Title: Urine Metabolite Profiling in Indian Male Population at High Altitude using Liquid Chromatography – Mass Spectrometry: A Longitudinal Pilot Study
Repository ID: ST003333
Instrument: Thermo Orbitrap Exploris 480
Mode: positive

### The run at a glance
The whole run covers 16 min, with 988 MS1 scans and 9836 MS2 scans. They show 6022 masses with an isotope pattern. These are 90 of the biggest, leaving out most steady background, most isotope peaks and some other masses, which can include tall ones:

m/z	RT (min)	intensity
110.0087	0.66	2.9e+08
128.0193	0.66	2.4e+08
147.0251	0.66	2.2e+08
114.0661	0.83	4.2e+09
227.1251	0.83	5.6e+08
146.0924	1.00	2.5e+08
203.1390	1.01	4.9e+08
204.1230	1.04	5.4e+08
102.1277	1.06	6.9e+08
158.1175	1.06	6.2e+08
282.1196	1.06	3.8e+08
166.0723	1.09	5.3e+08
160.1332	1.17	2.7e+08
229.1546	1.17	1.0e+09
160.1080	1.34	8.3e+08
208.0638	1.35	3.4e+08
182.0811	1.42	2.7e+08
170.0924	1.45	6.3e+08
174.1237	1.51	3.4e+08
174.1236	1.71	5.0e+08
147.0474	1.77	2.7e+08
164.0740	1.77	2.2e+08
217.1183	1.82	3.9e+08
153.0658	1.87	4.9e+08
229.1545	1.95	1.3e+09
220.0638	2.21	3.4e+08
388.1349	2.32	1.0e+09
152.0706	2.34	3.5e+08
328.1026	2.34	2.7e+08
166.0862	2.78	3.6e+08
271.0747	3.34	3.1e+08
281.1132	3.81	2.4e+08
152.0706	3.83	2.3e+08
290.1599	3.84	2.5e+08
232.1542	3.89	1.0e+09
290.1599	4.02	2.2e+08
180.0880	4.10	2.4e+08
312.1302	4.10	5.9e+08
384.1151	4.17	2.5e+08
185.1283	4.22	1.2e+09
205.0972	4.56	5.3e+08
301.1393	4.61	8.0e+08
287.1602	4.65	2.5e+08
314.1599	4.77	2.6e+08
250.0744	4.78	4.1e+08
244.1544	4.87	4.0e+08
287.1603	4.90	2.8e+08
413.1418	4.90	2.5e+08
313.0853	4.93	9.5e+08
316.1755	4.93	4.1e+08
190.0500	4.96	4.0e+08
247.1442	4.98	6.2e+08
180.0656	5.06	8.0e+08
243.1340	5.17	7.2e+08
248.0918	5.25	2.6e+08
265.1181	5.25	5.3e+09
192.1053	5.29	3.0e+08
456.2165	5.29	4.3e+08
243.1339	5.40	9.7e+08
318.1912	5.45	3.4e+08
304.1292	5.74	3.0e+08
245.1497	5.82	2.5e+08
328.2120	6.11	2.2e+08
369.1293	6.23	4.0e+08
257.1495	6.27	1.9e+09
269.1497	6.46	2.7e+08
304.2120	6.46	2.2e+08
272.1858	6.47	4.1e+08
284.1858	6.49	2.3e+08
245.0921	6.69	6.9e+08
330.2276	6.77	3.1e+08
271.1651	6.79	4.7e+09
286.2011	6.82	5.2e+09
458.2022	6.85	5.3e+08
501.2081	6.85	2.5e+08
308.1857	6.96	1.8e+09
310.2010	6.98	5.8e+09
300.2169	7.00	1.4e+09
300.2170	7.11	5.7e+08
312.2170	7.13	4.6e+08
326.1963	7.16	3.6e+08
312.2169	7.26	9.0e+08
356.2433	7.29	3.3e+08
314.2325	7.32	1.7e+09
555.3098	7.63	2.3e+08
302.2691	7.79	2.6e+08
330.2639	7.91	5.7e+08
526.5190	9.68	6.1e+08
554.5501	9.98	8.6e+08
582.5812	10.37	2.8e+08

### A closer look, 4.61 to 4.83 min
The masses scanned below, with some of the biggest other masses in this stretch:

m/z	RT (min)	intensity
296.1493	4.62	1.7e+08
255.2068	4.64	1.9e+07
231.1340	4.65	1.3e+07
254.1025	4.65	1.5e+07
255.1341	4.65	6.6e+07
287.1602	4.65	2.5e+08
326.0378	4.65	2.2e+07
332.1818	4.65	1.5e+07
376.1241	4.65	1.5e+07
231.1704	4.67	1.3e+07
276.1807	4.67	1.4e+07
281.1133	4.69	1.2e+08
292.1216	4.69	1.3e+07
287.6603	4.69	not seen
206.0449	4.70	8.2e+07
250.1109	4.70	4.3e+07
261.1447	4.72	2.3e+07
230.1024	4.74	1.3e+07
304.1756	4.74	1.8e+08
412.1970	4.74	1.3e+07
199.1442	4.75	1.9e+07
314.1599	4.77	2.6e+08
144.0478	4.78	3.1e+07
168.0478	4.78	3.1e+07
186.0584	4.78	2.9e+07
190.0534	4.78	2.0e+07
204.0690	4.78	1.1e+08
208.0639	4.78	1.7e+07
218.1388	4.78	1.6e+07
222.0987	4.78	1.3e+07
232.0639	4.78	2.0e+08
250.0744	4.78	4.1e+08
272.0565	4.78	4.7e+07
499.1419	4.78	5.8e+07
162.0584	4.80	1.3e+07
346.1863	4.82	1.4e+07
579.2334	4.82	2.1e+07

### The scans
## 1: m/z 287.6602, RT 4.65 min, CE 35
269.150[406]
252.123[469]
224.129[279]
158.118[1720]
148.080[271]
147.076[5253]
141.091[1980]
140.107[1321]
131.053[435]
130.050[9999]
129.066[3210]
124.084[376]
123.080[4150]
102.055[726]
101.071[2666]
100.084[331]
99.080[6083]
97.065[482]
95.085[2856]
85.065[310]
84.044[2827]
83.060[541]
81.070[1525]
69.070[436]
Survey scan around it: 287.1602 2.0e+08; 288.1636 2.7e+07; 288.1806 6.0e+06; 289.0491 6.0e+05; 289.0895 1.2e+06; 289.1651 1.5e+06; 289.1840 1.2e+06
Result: By mass alone: 84.044 C4H6NO+, 83.060 C4H7N2+, 81.070 C6H9+. Possible markers: 84.044 (glutamate or glutamine fragment).

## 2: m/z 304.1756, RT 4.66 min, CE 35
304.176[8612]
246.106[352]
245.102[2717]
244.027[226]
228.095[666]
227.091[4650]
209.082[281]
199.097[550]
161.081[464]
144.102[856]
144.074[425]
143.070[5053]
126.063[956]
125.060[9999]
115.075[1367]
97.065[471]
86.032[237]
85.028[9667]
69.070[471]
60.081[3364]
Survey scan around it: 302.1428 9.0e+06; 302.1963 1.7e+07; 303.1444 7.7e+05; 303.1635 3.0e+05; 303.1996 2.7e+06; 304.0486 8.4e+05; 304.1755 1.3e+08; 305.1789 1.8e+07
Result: CAR 7:1;O2, C14H25NO6, [M+H]+; acylcarnitine by its class-specific fragments.
Peak formulas, by exact mass:
m/z 60.081 C3H10N+
m/z 69.070 C5H9+
m/z 85.028 C4H5O2+
m/z 97.065 C6H9O+
m/z 115.075 C6H11O2+
m/z 125.060 C7H9O2+
m/z 143.070 C7H11O3+
m/z 144.102 C7H14NO2+
m/z 161.081 C7H13O4+
m/z 199.097 C10H15O4+
m/z 227.091 C11H15O5+
m/z 245.102 C11H17O6+ (loss of C3H9N)
m/z 304.176 C14H26NO6+ precursor

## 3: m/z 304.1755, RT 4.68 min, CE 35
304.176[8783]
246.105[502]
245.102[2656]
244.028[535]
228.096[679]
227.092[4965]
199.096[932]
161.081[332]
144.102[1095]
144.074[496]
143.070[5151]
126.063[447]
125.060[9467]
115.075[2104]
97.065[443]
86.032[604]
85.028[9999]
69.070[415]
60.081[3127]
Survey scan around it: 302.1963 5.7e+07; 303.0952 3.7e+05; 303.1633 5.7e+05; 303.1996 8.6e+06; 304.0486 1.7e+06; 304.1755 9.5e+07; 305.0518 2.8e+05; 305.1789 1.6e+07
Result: CAR 7:1;O2, C14H25NO6, [M+H]+; acylcarnitine by its class-specific fragments. The places of the oxygens and of any double bond are not determined.
Peak formulas, by exact mass:
m/z 60.081 C3H10N+
m/z 69.070 C5H9+
m/z 85.028 C4H5O2+
m/z 97.065 C6H9O+
m/z 115.075 C6H11O2+
m/z 125.060 C7H9O2+
m/z 143.070 C7H11O3+
m/z 144.102 C7H14NO2+
m/z 199.096 C10H15O4+
m/z 227.092 C11H15O5+
m/z 245.102 C11H17O6+ (loss of C3H9N)
m/z 304.176 C14H26NO6+ precursor

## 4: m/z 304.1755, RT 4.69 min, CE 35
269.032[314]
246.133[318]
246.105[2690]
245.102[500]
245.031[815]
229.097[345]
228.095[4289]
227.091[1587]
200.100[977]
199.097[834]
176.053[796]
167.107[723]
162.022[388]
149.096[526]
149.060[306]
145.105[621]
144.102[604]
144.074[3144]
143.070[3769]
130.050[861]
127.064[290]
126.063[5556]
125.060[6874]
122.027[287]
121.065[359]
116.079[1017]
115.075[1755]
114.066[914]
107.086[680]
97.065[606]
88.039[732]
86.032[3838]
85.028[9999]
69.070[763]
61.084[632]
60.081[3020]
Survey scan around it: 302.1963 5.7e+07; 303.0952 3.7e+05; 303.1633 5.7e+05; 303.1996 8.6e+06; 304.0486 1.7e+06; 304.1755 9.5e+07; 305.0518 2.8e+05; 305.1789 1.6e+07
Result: acylcarnitine; CAR 7:1;O2; C14H25NO6; [M+H]+.
Peak formulas, by exact mass:
m/z 60.081 C3H10N+
m/z 69.070 C5H9+
m/z 85.028 C4H5O2+
m/z 97.065 C6H9O+
m/z 107.086 C8H11+
m/z 115.075 C6H11O2+
m/z 125.060 C7H9O2+
m/z 130.050 C5H8NO3+
m/z 143.070 C7H11O3+
m/z 144.102 C7H14NO2+
m/z 149.096 C10H13O+
m/z 167.107 C10H15O2+
m/z 199.097 C10H15O4+
m/z 227.091 C11H15O5+
m/z 245.102 C11H17O6+ (loss of C3H9N)

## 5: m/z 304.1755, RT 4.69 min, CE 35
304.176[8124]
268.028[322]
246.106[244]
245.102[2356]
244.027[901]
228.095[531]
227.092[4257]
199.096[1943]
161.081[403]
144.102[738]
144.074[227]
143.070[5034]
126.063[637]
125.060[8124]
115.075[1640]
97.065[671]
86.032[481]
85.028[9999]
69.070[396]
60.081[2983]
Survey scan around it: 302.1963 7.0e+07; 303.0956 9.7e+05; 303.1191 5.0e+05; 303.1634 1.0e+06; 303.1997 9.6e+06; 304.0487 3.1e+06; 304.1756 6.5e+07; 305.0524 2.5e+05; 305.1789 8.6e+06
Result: [M+H]+ of CAR 7:1;O2, C14H25NO6 (rule-based lipid annotation). Only the carbons, unsaturation and extra oxygens of the chain are known.
Peak formulas, by exact mass:
m/z 60.081 C3H10N+
m/z 85.028 C4H5O2+
m/z 97.065 C6H9O+
m/z 115.075 C6H11O2+
m/z 125.060 C7H9O2+
m/z 143.070 C7H11O3+
m/z 144.102 C7H14NO2+
m/z 161.081 C7H13O4+
m/z 199.096 C10H15O4+
m/z 227.092 C11H15O5+
m/z 245.102 C11H17O6+ (loss of C3H9N)
m/z 304.176 C14H26NO6+ precursor

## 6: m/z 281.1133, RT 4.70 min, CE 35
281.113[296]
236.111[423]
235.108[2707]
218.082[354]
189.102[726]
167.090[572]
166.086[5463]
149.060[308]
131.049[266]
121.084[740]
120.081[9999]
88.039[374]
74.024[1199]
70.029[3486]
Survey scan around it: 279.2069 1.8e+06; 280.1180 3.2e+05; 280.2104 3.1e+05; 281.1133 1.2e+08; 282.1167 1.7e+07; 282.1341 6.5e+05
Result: [M+H]+ of C13H16N2O5; best candidate, uncertain: beta-aspartyl-phenylalanine, NC(CC(=O)NC(Cc1ccccc1)C(=O)O)C(=O)O.
Candidates for C13H16N2O5 [M+H]+, with the chance of each:
beta-aspartyl-phenylalanine, NC(CC(=O)NC(Cc1ccccc1)C(=O)O)C(=O)O: 0.62
Asp-Phe, NC(CC(=O)O)C(=O)NC(Cc1ccccc1)C(=O)O: 0.05
none of these: 0.33
Peak formulas, by exact mass:
m/z 70.029 C3H4NO+
m/z 74.024 C2H4NO2+
m/z 120.081 C8H10N+
m/z 166.086 C9H12NO2+
m/z 189.102 C11H13N2O+ (loss of C2H4O4)
m/z 235.108 C12H15N2O3+ (loss of CH2O2)
m/z 281.113 C13H17N2O5+ precursor

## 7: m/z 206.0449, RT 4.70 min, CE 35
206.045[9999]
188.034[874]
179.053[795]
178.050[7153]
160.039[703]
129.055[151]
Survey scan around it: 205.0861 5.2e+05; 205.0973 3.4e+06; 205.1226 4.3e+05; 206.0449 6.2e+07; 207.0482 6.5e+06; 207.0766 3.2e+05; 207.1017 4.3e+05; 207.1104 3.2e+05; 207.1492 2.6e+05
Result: Tentatively xanthurenic acid, O=C(O)c1cc(O)c2cccc(O)c2n1 or a related isomer (C10H7NO4, [M+H]+). Class: Quinolines and derivatives.
Candidates for C10H7NO4 [M+H]+, with the chance of each:
xanthurenic acid, O=C(O)c1cc(O)c2cccc(O)c2n1: 0.38
none of these: 0.62
Peak formulas, by exact mass:
m/z 160.039 C9H6NO2+ (loss of CH2O2)
m/z 178.050 C9H8NO3+ (loss of CO)
m/z 188.034 C10H6NO3+ (loss of H2O)
m/z 206.045 C10H8NO4+ precursor

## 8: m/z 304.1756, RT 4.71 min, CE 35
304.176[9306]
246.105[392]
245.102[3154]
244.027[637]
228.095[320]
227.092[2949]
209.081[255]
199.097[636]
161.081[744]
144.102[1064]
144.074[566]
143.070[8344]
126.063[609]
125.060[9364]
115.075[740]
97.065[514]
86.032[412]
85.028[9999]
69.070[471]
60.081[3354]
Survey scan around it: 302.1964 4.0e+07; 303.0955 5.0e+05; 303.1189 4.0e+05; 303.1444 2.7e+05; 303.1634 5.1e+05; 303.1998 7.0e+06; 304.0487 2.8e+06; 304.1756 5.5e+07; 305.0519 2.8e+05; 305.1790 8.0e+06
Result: Level 3: CAR 7:1;O2 | C14H25NO6 | [M+H]+. The places of the oxygens and of any double bond are not determined.
Peak formulas, by exact mass:
m/z 60.081 C3H10N+
m/z 69.070 C5H9+
m/z 85.028 C4H5O2+
m/z 97.065 C6H9O+
m/z 115.075 C6H11O2+
m/z 125.060 C7H9O2+
m/z 143.070 C7H11O3+
m/z 144.102 C7H14NO2+
m/z 161.081 C7H13O4+
m/z 199.097 C10H15O4+
m/z 227.092 C11H15O5+
m/z 245.102 C11H17O6+ (loss of C3H9N)
m/z 304.176 C14H26NO6+ precursor

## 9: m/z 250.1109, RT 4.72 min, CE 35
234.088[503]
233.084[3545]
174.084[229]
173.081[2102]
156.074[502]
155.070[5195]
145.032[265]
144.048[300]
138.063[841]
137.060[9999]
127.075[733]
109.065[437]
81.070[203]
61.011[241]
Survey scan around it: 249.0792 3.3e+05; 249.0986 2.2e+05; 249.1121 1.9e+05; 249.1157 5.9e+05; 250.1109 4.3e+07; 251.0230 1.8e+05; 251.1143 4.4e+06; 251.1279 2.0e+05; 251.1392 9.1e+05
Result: C10H20NO4S+; most likely C10H16O4S as [M+NH4]+. No structure assigned.
Peak formulas, by exact mass:
m/z 109.065 C7H9O+
m/z 127.075 C7H11O2+
m/z 137.060 C8H9O2+
m/z 155.070 C8H11O3+
m/z 173.081 C8H13O4+ (loss of C2H7NS)
m/z 233.084 C10H17O4S+ (loss of NH3)

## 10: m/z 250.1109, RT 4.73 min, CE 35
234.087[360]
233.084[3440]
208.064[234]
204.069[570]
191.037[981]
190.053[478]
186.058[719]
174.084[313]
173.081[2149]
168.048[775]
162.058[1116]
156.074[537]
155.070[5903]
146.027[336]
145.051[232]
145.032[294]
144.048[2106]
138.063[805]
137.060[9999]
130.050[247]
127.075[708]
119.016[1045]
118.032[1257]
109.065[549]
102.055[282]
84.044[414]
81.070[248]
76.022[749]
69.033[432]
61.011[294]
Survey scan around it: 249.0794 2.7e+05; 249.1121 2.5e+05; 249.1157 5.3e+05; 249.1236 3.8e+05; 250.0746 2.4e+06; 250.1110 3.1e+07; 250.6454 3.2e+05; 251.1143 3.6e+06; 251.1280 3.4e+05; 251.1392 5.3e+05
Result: Best ion formula, uncertain: C10H20NO4S+.
Peak formulas, by exact mass:
m/z 69.033 C4H5O+
m/z 76.022 C2H6NS+
m/z 84.044 C4H6NO+
m/z 109.065 C7H9O+
m/z 118.032 C4H8NOS+
m/z 119.016 C4H7O2S+
m/z 127.075 C7H11O2+
m/z 137.060 C8H9O2+
m/z 144.048 C6H10NOS+
m/z 155.070 C8H11O3+
m/z 162.058 C6H12NO2S+ (loss of C4H8O2)
m/z 168.048 C8H10NOS+
m/z 173.081 C8H13O4+ (loss of C2H7NS)
m/z 186.058 C8H12NO2S+
m/z 190.053 C7H12NO3S+ (loss of C3H8O)
m/z 191.037 C7H11O4S+ (loss of C3H9N)
m/z 204.069 C8H14NO3S+ (loss of C2H6O)
m/z 233.084 C10H17O4S+ (loss of NH3)

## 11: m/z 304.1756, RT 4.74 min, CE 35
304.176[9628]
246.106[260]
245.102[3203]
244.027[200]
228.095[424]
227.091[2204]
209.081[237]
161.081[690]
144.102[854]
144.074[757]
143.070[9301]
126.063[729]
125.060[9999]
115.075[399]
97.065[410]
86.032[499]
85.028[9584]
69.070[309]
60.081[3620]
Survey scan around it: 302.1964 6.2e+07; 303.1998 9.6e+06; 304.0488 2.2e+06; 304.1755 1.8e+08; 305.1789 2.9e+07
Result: Lipid: CAR 7:1;O2 (C14H25NO6, [M+H]+).
Peak formulas, by exact mass:
m/z 60.081 C3H10N+
m/z 85.028 C4H5O2+
m/z 97.065 C6H9O+
m/z 125.060 C7H9O2+
m/z 143.070 C7H11O3+
m/z 144.102 C7H14NO2+
m/z 161.081 C7H13O4+
m/z 227.091 C11H15O5+
m/z 245.102 C11H17O6+ (loss of C3H9N)
m/z 304.176 C14H26NO6+ precursor

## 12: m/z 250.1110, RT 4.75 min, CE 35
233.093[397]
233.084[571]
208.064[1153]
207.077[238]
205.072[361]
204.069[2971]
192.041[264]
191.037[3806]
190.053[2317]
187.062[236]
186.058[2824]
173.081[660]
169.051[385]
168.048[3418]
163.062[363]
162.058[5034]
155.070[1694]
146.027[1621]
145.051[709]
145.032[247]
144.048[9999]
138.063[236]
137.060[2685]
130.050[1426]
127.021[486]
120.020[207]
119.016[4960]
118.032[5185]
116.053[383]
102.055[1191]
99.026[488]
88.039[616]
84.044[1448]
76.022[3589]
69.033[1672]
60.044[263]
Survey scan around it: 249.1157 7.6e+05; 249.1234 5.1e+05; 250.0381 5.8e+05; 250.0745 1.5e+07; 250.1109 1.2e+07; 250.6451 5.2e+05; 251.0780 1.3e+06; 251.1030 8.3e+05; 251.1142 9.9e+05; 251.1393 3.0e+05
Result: Best ion formula, uncertain: C10H20NO4S+. The spectrum may be mixed.
Peak formulas, by exact mass:
m/z 69.033 C4H5O+
m/z 76.022 C2H6NS+
m/z 84.044 C4H6NO+
m/z 88.039 C3H6NO2+
m/z 99.026 C5H7S+
m/z 102.055 C4H8NO2+
m/z 118.032 C4H8NOS+
m/z 119.016 C4H7O2S+
m/z 127.021 C6H7OS+
m/z 130.050 C5H8NO3+
m/z 137.060 C8H9O2+
m/z 144.048 C6H10NOS+
m/z 146.027 C5H8NO2S+
m/z 155.070 C8H11O3+
m/z 162.058 C6H12NO2S+ (loss of C4H8O2)
m/z 168.048 C8H10NOS+
m/z 173.081 C8H13O4+ (loss of C2H7NS)
m/z 186.058 C8H12NO2S+
m/z 190.053 C7H12NO3S+ (loss of C3H8O)
m/z 191.037 C7H11O4S+ (loss of C3H9N)
m/z 204.069 C8H14NO3S+ (loss of C2H6O)
m/z 208.064 C7H14NO4S+ (loss of C3H6)
m/z 233.084 C10H17O4S+ (loss of NH3)

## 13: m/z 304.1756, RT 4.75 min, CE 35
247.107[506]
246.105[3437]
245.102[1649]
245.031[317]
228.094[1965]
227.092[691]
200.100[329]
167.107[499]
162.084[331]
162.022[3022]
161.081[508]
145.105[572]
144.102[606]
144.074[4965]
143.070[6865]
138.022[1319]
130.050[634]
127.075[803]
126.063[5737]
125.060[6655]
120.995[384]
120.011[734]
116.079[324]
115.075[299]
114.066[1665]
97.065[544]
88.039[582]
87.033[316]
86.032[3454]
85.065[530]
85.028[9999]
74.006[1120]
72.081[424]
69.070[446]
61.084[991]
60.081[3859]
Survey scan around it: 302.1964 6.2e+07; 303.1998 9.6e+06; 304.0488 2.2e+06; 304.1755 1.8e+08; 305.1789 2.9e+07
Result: CAR 7:1;O2, C14H25NO6, [M+H]+; acylcarnitine by its class-specific fragments.
Peak formulas, by exact mass:
m/z 60.081 C3H10N+
m/z 69.070 C5H9+
m/z 72.081 C4H10N+
m/z 85.028 C4H5O2+
m/z 85.065 C5H9O+
m/z 88.039 C3H6NO2+
m/z 97.065 C6H9O+
m/z 125.060 C7H9O2+
m/z 127.075 C7H11O2+
m/z 130.050 C5H8NO3+
m/z 143.070 C7H11O3+
m/z 144.102 C7H14NO2+
m/z 161.081 C7H13O4+
m/z 167.107 C10H15O2+
m/z 227.092 C11H15O5+
m/z 245.102 C11H17O6+ (loss of C3H9N)

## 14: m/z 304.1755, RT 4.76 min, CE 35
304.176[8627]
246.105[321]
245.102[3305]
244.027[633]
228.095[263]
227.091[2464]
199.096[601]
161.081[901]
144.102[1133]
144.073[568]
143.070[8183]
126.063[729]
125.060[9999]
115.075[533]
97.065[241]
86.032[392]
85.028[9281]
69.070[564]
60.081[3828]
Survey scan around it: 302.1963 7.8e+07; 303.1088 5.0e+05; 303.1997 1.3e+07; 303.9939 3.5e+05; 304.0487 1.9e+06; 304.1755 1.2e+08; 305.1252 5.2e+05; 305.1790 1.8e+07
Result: CAR 7:1;O2, C14H25NO6, [M+H]+; acylcarnitine by its class-specific fragments.
Peak formulas, by exact mass:
m/z 60.081 C3H10N+
m/z 69.070 C5H9+
m/z 85.028 C4H5O2+
m/z 115.075 C6H11O2+
m/z 125.060 C7H9O2+
m/z 143.070 C7H11O3+
m/z 144.102 C7H14NO2+
m/z 161.081 C7H13O4+
m/z 199.096 C10H15O4+
m/z 227.091 C11H15O5+
m/z 245.102 C11H17O6+ (loss of C3H9N)
m/z 304.176 C14H26NO6+ precursor

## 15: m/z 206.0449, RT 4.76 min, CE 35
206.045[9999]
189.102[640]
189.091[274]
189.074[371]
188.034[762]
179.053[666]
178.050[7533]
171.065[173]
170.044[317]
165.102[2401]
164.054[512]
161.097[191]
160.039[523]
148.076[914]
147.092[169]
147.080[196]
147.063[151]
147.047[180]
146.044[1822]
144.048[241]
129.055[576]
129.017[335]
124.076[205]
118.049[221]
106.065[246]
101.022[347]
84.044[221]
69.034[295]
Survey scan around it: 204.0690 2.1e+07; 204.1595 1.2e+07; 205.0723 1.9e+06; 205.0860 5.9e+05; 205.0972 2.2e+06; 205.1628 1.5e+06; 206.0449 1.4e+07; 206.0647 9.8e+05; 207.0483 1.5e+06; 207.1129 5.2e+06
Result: C10H8NO4+; most likely C10H7NO4 as [M+H]+. No structure assigned.
Peak formulas, by exact mass:
m/z 160.039 C9H6NO2+ (loss of CH2O2)
m/z 178.050 C9H8NO3+ (loss of CO)
m/z 188.034 C10H6NO3+ (loss of H2O)
m/z 206.045 C10H8NO4+ precursor

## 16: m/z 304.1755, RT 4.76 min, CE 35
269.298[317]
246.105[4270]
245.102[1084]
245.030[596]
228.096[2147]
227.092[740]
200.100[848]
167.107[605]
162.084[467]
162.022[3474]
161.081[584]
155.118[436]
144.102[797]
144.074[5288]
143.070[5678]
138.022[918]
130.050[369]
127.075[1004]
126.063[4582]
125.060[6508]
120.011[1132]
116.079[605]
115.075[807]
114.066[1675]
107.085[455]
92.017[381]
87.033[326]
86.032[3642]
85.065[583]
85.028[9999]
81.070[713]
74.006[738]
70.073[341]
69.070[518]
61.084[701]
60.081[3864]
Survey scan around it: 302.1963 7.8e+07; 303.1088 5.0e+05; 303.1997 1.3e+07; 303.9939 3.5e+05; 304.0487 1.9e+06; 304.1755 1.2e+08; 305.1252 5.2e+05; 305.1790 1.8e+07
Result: Level 3: CAR 7:1;O2 | C14H25NO6 | [M+H]+. Only the carbons, unsaturation and extra oxygens of the chain are known.
Peak formulas, by exact mass:
m/z 60.081 C3H10N+
m/z 69.070 C5H9+
m/z 81.070 C6H9+
m/z 85.028 C4H5O2+
m/z 85.065 C5H9O+
m/z 107.085 C8H11+
m/z 115.075 C6H11O2+
m/z 125.060 C7H9O2+
m/z 127.075 C7H11O2+
m/z 143.070 C7H11O3+
m/z 144.102 C7H14NO2+
m/z 161.081 C7H13O4+
m/z 167.107 C10H15O2+
m/z 227.092 C11H15O5+
m/z 245.102 C11H17O6+ (loss of C3H9N)

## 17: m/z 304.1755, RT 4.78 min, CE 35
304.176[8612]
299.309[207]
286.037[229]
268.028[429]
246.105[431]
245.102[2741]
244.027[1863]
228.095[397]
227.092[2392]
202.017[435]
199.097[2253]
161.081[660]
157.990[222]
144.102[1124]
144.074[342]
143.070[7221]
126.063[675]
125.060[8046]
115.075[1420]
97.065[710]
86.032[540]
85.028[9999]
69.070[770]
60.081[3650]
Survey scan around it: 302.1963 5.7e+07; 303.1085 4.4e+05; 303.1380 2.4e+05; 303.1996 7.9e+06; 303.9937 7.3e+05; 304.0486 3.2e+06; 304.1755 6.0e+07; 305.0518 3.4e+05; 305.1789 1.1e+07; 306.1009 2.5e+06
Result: Fragments are those of a acylcarnitine. Mass fits CAR 7:1;O2, C14H25NO6, as [M+H]+.
Peak formulas, by exact mass:
m/z 60.081 C3H10N+
m/z 69.070 C5H9+
m/z 85.028 C4H5O2+
m/z 97.065 C6H9O+
m/z 115.075 C6H11O2+
m/z 125.060 C7H9O2+
m/z 143.070 C7H11O3+
m/z 144.102 C7H14NO2+
m/z 161.081 C7H13O4+
m/z 199.097 C10H15O4+
m/z 227.092 C11H15O5+
m/z 245.102 C11H17O6+ (loss of C3H9N)
m/z 304.176 C14H26NO6+ precursor

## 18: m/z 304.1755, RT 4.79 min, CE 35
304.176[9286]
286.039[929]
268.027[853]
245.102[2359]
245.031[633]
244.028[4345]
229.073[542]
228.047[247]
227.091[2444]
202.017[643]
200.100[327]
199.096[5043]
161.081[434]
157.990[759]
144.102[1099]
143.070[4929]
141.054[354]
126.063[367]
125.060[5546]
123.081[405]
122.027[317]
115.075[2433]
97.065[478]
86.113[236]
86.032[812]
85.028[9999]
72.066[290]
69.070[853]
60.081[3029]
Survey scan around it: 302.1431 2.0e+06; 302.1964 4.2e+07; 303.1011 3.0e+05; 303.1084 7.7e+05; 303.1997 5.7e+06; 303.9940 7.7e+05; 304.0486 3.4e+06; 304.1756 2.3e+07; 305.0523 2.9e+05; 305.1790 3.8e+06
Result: Level 3: CAR 7:1;O2 | C14H25NO6 | [M+H]+.
Peak formulas, by exact mass:
m/z 60.081 C3H10N+
m/z 69.070 C5H9+
m/z 85.028 C4H5O2+
m/z 97.065 C6H9O+
m/z 115.075 C6H11O2+
m/z 123.081 C8H11O+
m/z 125.060 C7H9O2+
m/z 143.070 C7H11O3+
m/z 144.102 C7H14NO2+
m/z 161.081 C7H13O4+
m/z 199.096 C10H15O4+
m/z 227.091 C11H15O5+
m/z 245.102 C11H17O6+ (loss of C3H9N)
m/z 304.176 C14H26NO6+ precursor

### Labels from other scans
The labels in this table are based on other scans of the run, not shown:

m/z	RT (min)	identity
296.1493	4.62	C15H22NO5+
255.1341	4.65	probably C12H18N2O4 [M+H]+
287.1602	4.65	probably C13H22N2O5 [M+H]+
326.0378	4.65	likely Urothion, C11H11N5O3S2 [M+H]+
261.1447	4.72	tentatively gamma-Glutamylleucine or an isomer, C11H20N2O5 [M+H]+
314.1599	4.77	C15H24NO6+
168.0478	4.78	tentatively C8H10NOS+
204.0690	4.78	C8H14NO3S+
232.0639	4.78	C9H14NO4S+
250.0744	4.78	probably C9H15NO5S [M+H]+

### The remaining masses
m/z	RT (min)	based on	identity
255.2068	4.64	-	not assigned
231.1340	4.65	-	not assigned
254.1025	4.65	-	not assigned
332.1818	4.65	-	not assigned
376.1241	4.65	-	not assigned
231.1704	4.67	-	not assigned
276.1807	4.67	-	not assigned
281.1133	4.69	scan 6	tentatively beta-aspartyl-phenylalanine, C13H16N2O5 [M+H]+
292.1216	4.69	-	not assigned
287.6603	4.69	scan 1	not assigned
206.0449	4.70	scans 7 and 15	tentatively xanthurenic acid or an isomer, C10H7NO4 [M+H]+
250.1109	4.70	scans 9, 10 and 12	probably C10H16O4S [M+NH4]+
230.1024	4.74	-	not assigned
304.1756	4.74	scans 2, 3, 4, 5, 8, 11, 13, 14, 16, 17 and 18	CAR 7:1;O2, C14H25NO6 [M+H]+
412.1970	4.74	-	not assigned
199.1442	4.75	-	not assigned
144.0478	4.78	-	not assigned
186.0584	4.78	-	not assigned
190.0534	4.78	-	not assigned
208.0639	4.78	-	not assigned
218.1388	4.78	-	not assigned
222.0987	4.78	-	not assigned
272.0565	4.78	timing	probably [M+Na]+ of the molecule that gives 250.0744 (C9H15NO5S)
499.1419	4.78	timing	probably [2M+H]+ of the molecule that gives 250.0744 (C9H15NO5S)
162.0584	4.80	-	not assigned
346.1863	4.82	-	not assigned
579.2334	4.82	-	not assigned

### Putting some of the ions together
- At 4.78 min, 3 masses probably come from one molecule, C9H15NO5S: 250.0744 [M+H]+, 272.0565 [M+Na]+ and 499.1419 [2M+H]+.